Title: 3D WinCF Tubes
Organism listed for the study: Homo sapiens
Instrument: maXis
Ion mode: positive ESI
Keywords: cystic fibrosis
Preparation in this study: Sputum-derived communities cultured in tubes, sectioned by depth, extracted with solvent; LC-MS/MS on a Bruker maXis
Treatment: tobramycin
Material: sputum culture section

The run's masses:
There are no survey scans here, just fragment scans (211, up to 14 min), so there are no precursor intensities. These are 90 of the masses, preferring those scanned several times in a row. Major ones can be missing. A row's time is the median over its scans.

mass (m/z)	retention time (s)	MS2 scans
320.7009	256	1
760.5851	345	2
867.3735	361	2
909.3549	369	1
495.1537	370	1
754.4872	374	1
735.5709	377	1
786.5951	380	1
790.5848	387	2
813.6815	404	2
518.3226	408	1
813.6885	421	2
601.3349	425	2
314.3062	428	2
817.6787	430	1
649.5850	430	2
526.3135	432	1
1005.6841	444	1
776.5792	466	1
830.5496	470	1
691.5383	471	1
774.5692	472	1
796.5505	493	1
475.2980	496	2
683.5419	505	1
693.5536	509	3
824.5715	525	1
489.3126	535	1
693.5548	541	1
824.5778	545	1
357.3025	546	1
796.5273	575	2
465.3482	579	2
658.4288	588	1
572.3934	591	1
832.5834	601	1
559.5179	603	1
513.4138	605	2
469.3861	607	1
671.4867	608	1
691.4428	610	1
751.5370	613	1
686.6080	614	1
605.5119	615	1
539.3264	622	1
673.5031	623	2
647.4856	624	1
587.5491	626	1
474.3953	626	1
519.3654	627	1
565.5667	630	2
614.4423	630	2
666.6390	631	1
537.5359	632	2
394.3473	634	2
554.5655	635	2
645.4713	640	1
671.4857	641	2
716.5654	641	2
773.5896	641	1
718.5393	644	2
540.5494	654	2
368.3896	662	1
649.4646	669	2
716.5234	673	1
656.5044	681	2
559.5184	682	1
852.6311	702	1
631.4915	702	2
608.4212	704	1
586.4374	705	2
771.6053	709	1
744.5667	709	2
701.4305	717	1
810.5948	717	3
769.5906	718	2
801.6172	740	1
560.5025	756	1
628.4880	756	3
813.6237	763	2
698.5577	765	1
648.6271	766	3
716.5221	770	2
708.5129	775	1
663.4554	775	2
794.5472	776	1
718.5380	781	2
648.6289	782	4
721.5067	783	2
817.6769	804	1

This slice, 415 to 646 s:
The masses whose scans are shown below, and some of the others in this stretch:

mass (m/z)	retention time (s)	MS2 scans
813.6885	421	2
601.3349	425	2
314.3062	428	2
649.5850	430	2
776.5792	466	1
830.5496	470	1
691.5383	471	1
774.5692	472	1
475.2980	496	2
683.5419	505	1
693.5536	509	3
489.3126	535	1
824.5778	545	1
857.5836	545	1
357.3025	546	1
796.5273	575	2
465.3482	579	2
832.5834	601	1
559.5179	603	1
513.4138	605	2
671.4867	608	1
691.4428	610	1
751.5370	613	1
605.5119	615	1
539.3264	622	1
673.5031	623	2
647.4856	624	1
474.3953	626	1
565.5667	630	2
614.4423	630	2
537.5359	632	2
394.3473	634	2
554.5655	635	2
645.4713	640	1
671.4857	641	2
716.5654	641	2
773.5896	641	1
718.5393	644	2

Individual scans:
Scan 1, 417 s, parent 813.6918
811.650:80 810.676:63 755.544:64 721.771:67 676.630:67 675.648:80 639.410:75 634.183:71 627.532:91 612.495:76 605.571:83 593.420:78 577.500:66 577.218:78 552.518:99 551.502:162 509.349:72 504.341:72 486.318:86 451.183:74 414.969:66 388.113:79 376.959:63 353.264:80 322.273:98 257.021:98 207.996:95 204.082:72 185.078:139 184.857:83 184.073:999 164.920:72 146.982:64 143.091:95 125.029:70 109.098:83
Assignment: Best ion formula, uncertain: C47H94N2O6P+. This scan alone may not settle the call.
Peak assignments:
  m/z 322.273 C20H36NO2+
  m/z 504.341 C26H51NO6P+
  m/z 577.500 C32H70N2O4P+
  m/z 675.648 C40H88N2O3P+
  m/z 676.630 C40H87NO4P+

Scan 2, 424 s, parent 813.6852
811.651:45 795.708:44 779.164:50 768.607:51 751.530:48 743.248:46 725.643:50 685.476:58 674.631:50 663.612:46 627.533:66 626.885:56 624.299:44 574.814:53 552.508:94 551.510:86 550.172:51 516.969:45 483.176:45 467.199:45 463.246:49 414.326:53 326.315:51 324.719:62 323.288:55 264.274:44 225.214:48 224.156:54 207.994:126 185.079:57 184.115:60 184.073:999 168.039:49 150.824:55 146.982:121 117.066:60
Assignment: C47H94N2O6P+; most likely C47H93N2O6P as [M+H]+. No structure assigned.
Peak assignments:
  m/z 117.066 C4H9N2O2+
  m/z 551.510 C34H67N2O3+

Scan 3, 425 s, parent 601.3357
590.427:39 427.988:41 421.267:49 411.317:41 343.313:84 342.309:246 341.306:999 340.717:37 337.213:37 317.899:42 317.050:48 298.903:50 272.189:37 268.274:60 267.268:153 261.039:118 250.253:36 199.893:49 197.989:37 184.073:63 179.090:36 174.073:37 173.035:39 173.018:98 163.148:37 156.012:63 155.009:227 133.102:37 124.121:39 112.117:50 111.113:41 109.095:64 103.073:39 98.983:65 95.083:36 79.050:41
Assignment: Probably LPI 18:0, C27H53O12P, as [M+H]+.
Peak assignments:
  m/z 98.983 H4O4P+
  m/z 155.009 C3H8O5P+
  m/z 261.039 C13H9O6+
  m/z 267.268 C18H35O+
  m/z 341.306 C21H41O3+
  m/z 421.267 C21H42O6P+

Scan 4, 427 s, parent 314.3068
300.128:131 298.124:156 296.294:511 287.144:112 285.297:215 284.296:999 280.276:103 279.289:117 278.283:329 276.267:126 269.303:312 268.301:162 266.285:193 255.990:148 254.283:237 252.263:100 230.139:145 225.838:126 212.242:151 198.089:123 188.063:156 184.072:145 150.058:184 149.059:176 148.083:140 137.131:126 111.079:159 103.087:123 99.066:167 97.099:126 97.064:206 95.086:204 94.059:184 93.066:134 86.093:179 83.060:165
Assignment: Best ion formula, uncertain: C19H40NO2+.

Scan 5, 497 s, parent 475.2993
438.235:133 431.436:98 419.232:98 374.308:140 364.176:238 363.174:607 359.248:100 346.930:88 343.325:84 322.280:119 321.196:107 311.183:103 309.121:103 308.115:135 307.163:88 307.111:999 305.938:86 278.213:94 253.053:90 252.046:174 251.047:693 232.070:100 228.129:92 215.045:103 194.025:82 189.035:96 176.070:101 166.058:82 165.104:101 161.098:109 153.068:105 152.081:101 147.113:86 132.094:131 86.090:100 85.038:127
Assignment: Best ion formula, uncertain: C28H44O4P+. This scan alone may not settle the call.
Ranked candidates for C28H43O4P [M+H]+:
  19% CC(C)(C)CC(C)(C)c1ccc(OP(=O)(O)Oc2ccc(C(C)(C)CC(C)(C)C)cc2)cc1
  14% bis(4-tert-butylphenyl) 2-ethylhexyl phosphate, CCCCC(CC)COP(=O)(Oc1ccc(C(C)(C)C)cc1)Oc1ccc(C(C)(C)C)cc1
  3% bis(2,4-ditert-butylphenyl) hydrogen phosphate, CC(C)(C)c1ccc(OP(=O)(O)Oc2ccc(C(C)(C)C)cc2C(C)(C)C)c(C(C)(C)C)c1
  64% other
Peak assignments:
  m/z 153.068 C12H9+
  m/z 215.045 C9H12O4P+
  m/z 307.111 C16H20O4P+
  m/z 363.174 C20H28O4P+
  m/z 419.232 C24H36O4P+ loss of C4H8

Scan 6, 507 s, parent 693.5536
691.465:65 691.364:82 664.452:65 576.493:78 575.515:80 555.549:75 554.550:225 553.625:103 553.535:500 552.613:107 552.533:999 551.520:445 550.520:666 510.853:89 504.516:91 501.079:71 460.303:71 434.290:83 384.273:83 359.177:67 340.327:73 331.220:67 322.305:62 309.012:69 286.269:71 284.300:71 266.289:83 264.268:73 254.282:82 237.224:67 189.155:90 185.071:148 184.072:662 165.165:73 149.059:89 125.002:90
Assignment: Ion formula C37H78N2O7P+; adduct and structure open. This scan alone may not settle the call.
Peak assignments:
  m/z 149.059 C9H9O2+
  m/z 254.282 C17H36N+
  m/z 264.268 C18H34N+
  m/z 504.516 C34H66NO+
  m/z 550.520 C35H68NO3+
  m/z 552.533 C35H70NO3+
  m/z 554.550 C35H72NO3+

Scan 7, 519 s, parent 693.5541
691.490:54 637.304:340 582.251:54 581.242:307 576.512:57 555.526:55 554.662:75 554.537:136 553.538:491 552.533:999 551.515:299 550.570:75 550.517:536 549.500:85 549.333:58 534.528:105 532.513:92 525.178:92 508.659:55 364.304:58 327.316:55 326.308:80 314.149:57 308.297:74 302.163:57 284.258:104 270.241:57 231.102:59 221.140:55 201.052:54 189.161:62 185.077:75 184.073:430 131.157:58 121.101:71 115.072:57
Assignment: Ion formula C37H78N2O7P+; adduct and structure open. Class: Organic phosphoric acids and derivatives. This scan alone may not settle the call.
Peak assignments:
  m/z 121.101 C9H13+
  m/z 270.241 C16H32NO2+
  m/z 284.258 C17H34NO2+
  m/z 314.149 C15H25NO4P+
  m/z 550.517 C35H68NO3+
  m/z 551.515 C34H67N2O3+
  m/z 552.533 C35H70NO3+
  m/z 576.512 C33H71NO4P+

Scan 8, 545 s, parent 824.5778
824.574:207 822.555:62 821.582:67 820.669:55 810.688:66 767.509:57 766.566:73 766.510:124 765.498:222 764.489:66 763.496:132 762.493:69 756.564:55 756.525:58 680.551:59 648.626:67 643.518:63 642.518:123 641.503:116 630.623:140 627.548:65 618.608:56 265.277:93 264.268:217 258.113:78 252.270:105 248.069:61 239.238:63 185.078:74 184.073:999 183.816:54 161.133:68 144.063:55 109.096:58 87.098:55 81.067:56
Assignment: Probably PC 38:5;O, C46H82NO9P, as [M+H]+.
Peak assignments:
  m/z 161.133 C12H17+
  m/z 252.270 C17H34N+
  m/z 258.113 C15H16NO3+
  m/z 264.268 C18H34N+
  m/z 641.503 C41H70O3P+
  m/z 643.518 C41H72O3P+
  m/z 756.525 C45H75NO6P+
  m/z 765.498 C43H74O9P+ loss of C3H9N
  m/z 766.566 C44H81NO7P+ loss of C2H2O2
  m/z 824.574 precursor

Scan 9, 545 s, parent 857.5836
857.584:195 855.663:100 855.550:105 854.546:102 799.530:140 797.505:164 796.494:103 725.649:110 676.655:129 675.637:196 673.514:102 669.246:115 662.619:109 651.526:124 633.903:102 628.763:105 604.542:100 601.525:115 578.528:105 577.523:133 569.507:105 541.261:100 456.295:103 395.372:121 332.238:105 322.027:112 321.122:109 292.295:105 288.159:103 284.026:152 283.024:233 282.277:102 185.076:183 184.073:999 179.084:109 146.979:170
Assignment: Tentatively the lipid PC 42:8;O (C50H84NO9P, [M+H-H2O]+). The selected precursor is its M+1 isotope peak.

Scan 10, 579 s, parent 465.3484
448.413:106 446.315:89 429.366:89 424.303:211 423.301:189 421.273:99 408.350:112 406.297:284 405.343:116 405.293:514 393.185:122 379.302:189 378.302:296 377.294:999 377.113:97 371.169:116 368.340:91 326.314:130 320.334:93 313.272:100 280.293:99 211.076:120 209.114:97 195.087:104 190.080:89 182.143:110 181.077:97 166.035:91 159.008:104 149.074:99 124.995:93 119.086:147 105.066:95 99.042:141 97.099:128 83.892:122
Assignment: Neutral losses: C3H6 to 423.301. Small ions: 119.086 C9H11+.

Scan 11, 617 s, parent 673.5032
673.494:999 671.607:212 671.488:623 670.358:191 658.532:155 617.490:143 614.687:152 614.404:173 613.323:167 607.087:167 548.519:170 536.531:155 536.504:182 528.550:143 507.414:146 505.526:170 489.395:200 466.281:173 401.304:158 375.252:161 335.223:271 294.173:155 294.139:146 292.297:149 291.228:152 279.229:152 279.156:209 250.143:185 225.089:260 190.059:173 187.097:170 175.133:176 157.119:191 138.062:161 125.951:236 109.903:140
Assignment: Best ion formula, uncertain: C39H70NaO7+. This ion alone may not settle the call.

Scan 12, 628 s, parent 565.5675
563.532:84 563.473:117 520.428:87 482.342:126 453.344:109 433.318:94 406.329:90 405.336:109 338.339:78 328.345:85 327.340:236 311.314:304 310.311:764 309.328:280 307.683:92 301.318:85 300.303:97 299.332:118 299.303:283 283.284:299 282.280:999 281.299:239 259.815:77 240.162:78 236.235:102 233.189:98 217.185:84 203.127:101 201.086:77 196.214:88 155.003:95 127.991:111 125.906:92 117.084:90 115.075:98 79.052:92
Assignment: Best ion formula, uncertain: C36H73N2O2+.
Ranked candidates for C36H72N2O2 [M+H]+:
  29% N-[2-(hexadecanoylamino)ethyl]octadecanamide, CCCCCCCCCCCCCCCCCC(=O)NCCNC(=O)CCCCCCCCCCCCCCC
  6% N-[4-(hexadecanoylamino)butyl]hexadecanamide, CCCCCCCCCCCCCCCC(=O)NCCCCNC(=O)CCCCCCCCCCCCCCC
  65% other
Peak assignments:
  m/z 115.075 C6H11O2+
  m/z 233.189 C16H25O+
  m/z 236.235 C16H30N+
  m/z 282.280 C18H36NO+
  m/z 299.303 C18H39N2O+
  m/z 299.332 C20H43O+
  m/z 301.318 C18H41N2O+
  m/z 310.311 C20H40NO+
  m/z 338.339 C22H44NO+

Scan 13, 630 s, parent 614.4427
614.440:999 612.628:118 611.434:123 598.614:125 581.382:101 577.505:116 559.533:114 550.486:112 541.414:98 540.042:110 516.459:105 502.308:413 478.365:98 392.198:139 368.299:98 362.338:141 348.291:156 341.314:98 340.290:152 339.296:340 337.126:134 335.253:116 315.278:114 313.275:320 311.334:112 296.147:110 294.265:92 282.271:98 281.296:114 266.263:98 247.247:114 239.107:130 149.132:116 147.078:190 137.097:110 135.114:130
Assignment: Small ions: 149.132 C11H17+, 137.097 C9H13O+.

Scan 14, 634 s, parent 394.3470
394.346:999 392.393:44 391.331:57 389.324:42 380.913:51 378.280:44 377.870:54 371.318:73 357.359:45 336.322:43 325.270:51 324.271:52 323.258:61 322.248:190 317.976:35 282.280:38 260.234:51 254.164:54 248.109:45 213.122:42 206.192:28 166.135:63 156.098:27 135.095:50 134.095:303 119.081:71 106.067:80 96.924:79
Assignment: Best ion formula, uncertain: C28H44N+.

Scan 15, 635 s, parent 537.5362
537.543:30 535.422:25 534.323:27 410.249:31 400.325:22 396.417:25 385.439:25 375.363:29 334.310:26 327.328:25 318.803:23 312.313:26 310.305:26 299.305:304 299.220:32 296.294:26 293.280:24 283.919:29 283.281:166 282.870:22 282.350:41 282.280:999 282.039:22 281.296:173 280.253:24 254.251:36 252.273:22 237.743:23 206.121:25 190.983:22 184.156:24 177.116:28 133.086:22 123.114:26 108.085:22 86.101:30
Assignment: Tentatively N-[2-(hexadecanoylamino)ethyl]hexadecanamide, CCCCCCCCCCCCCCCC(=O)NCCNC(=O)CCCCCCCCCCCCCCC or a related isomer (C34H68N2O2, [M+H]+).
Peak assignments:
  m/z 281.296 C18H37N2+
  m/z 282.280 C18H36NO+
  m/z 299.305 C18H39N2O+

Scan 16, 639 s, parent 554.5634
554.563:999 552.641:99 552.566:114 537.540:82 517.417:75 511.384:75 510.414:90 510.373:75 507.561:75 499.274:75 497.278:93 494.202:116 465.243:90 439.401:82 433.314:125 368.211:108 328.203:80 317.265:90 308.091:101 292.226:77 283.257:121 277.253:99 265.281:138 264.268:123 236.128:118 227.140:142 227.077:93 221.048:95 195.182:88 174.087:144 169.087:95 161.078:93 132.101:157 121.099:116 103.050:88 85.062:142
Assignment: Appears at about the same time as scan 15, and the two masses fit one molecule, C34H68N2O2, as [M+H]+ there and [M+NH4]+ here. So this ion is probably C34H72N3O2+.

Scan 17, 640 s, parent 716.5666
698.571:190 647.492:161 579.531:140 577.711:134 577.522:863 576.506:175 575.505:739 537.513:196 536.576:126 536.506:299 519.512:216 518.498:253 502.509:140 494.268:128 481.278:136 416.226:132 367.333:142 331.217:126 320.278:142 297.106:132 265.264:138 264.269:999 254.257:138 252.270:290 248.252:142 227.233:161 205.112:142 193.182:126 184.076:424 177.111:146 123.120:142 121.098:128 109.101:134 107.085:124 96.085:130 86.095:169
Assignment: Neutral losses: C6H12O6 to 536.506. Small ions: 109.101 C8H13+, 107.085 C8H11+, 86.095 C5H12N+.

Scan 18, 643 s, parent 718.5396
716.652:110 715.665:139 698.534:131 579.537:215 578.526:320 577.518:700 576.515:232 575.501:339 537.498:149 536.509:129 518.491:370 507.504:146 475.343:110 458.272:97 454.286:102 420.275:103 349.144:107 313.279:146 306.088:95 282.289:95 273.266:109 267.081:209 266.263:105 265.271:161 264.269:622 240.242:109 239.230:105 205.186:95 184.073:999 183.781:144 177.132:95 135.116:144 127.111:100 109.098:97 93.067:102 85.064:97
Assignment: Best ion formula, uncertain: C39H77NO8P+. Class: Glycerophospholipids.
Peak assignments:
  m/z 85.064 C5H9O+
  m/z 127.111 C8H15O+
  m/z 135.116 C10H15+
  m/z 264.269 C18H34N+
  m/z 518.491 C34H64NO2+
  m/z 537.498 C38H65O+
  m/z 575.501 C37H67O4+
  m/z 577.518 C37H69O4+
  m/z 578.526 C33H73NO4P+
  m/z 579.537 C37H71O4+

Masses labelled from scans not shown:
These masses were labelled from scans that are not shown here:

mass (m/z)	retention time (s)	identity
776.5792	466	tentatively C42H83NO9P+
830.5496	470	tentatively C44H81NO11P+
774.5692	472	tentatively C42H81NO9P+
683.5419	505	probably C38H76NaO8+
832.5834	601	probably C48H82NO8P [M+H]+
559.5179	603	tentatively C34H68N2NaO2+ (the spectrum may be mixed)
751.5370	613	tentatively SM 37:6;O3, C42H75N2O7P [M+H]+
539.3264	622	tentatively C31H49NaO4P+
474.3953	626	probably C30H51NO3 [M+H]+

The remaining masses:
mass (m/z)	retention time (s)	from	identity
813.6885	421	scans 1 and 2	probably C47H93N2O6P [M+H]+
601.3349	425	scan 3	likely LPI 18:0, C27H53O12P [M+H]+
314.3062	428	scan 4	tentatively C19H40NO2+
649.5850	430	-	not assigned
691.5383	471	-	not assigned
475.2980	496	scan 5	tentatively C28H44O4P+
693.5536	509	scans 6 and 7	probably C37H78N2O7P+
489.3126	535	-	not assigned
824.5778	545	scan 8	likely PC 38:5;O, C46H82NO9P [M+H]+
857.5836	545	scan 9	perhaps an isotope peak of C50H83NO8P+
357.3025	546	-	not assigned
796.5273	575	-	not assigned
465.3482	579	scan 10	not assigned
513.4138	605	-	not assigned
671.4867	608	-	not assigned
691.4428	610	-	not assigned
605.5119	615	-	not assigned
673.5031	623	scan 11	tentatively C39H70NaO7+
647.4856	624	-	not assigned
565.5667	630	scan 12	tentatively C36H73N2O2+
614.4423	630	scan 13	not assigned
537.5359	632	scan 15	tentatively N-[2-(hexadecanoylamino)ethyl]hexadecanamide or an isomer, C34H68N2O2 [M+H]+, usually a lab contaminant
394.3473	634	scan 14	tentatively C28H44N+
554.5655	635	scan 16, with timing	probably [M+NH4]+ of the molecule that gives 537.5359 (tentatively N-[2-(hexadecanoylamino)ethyl]hexadecanamide or an isomer), usually a lab contaminant
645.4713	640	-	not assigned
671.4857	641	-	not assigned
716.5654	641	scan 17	not assigned
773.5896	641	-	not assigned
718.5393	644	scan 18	tentatively C39H77NO8P+

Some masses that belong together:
- At 632 s, 2 masses probably come from one molecule, tentatively N-[2-(hexadecanoylamino)ethyl]hexadecanamide or an isomer (C34H68N2O2), usually a lab contaminant: 537.5359 [M+H]+ and 554.5655 [M+NH4]+.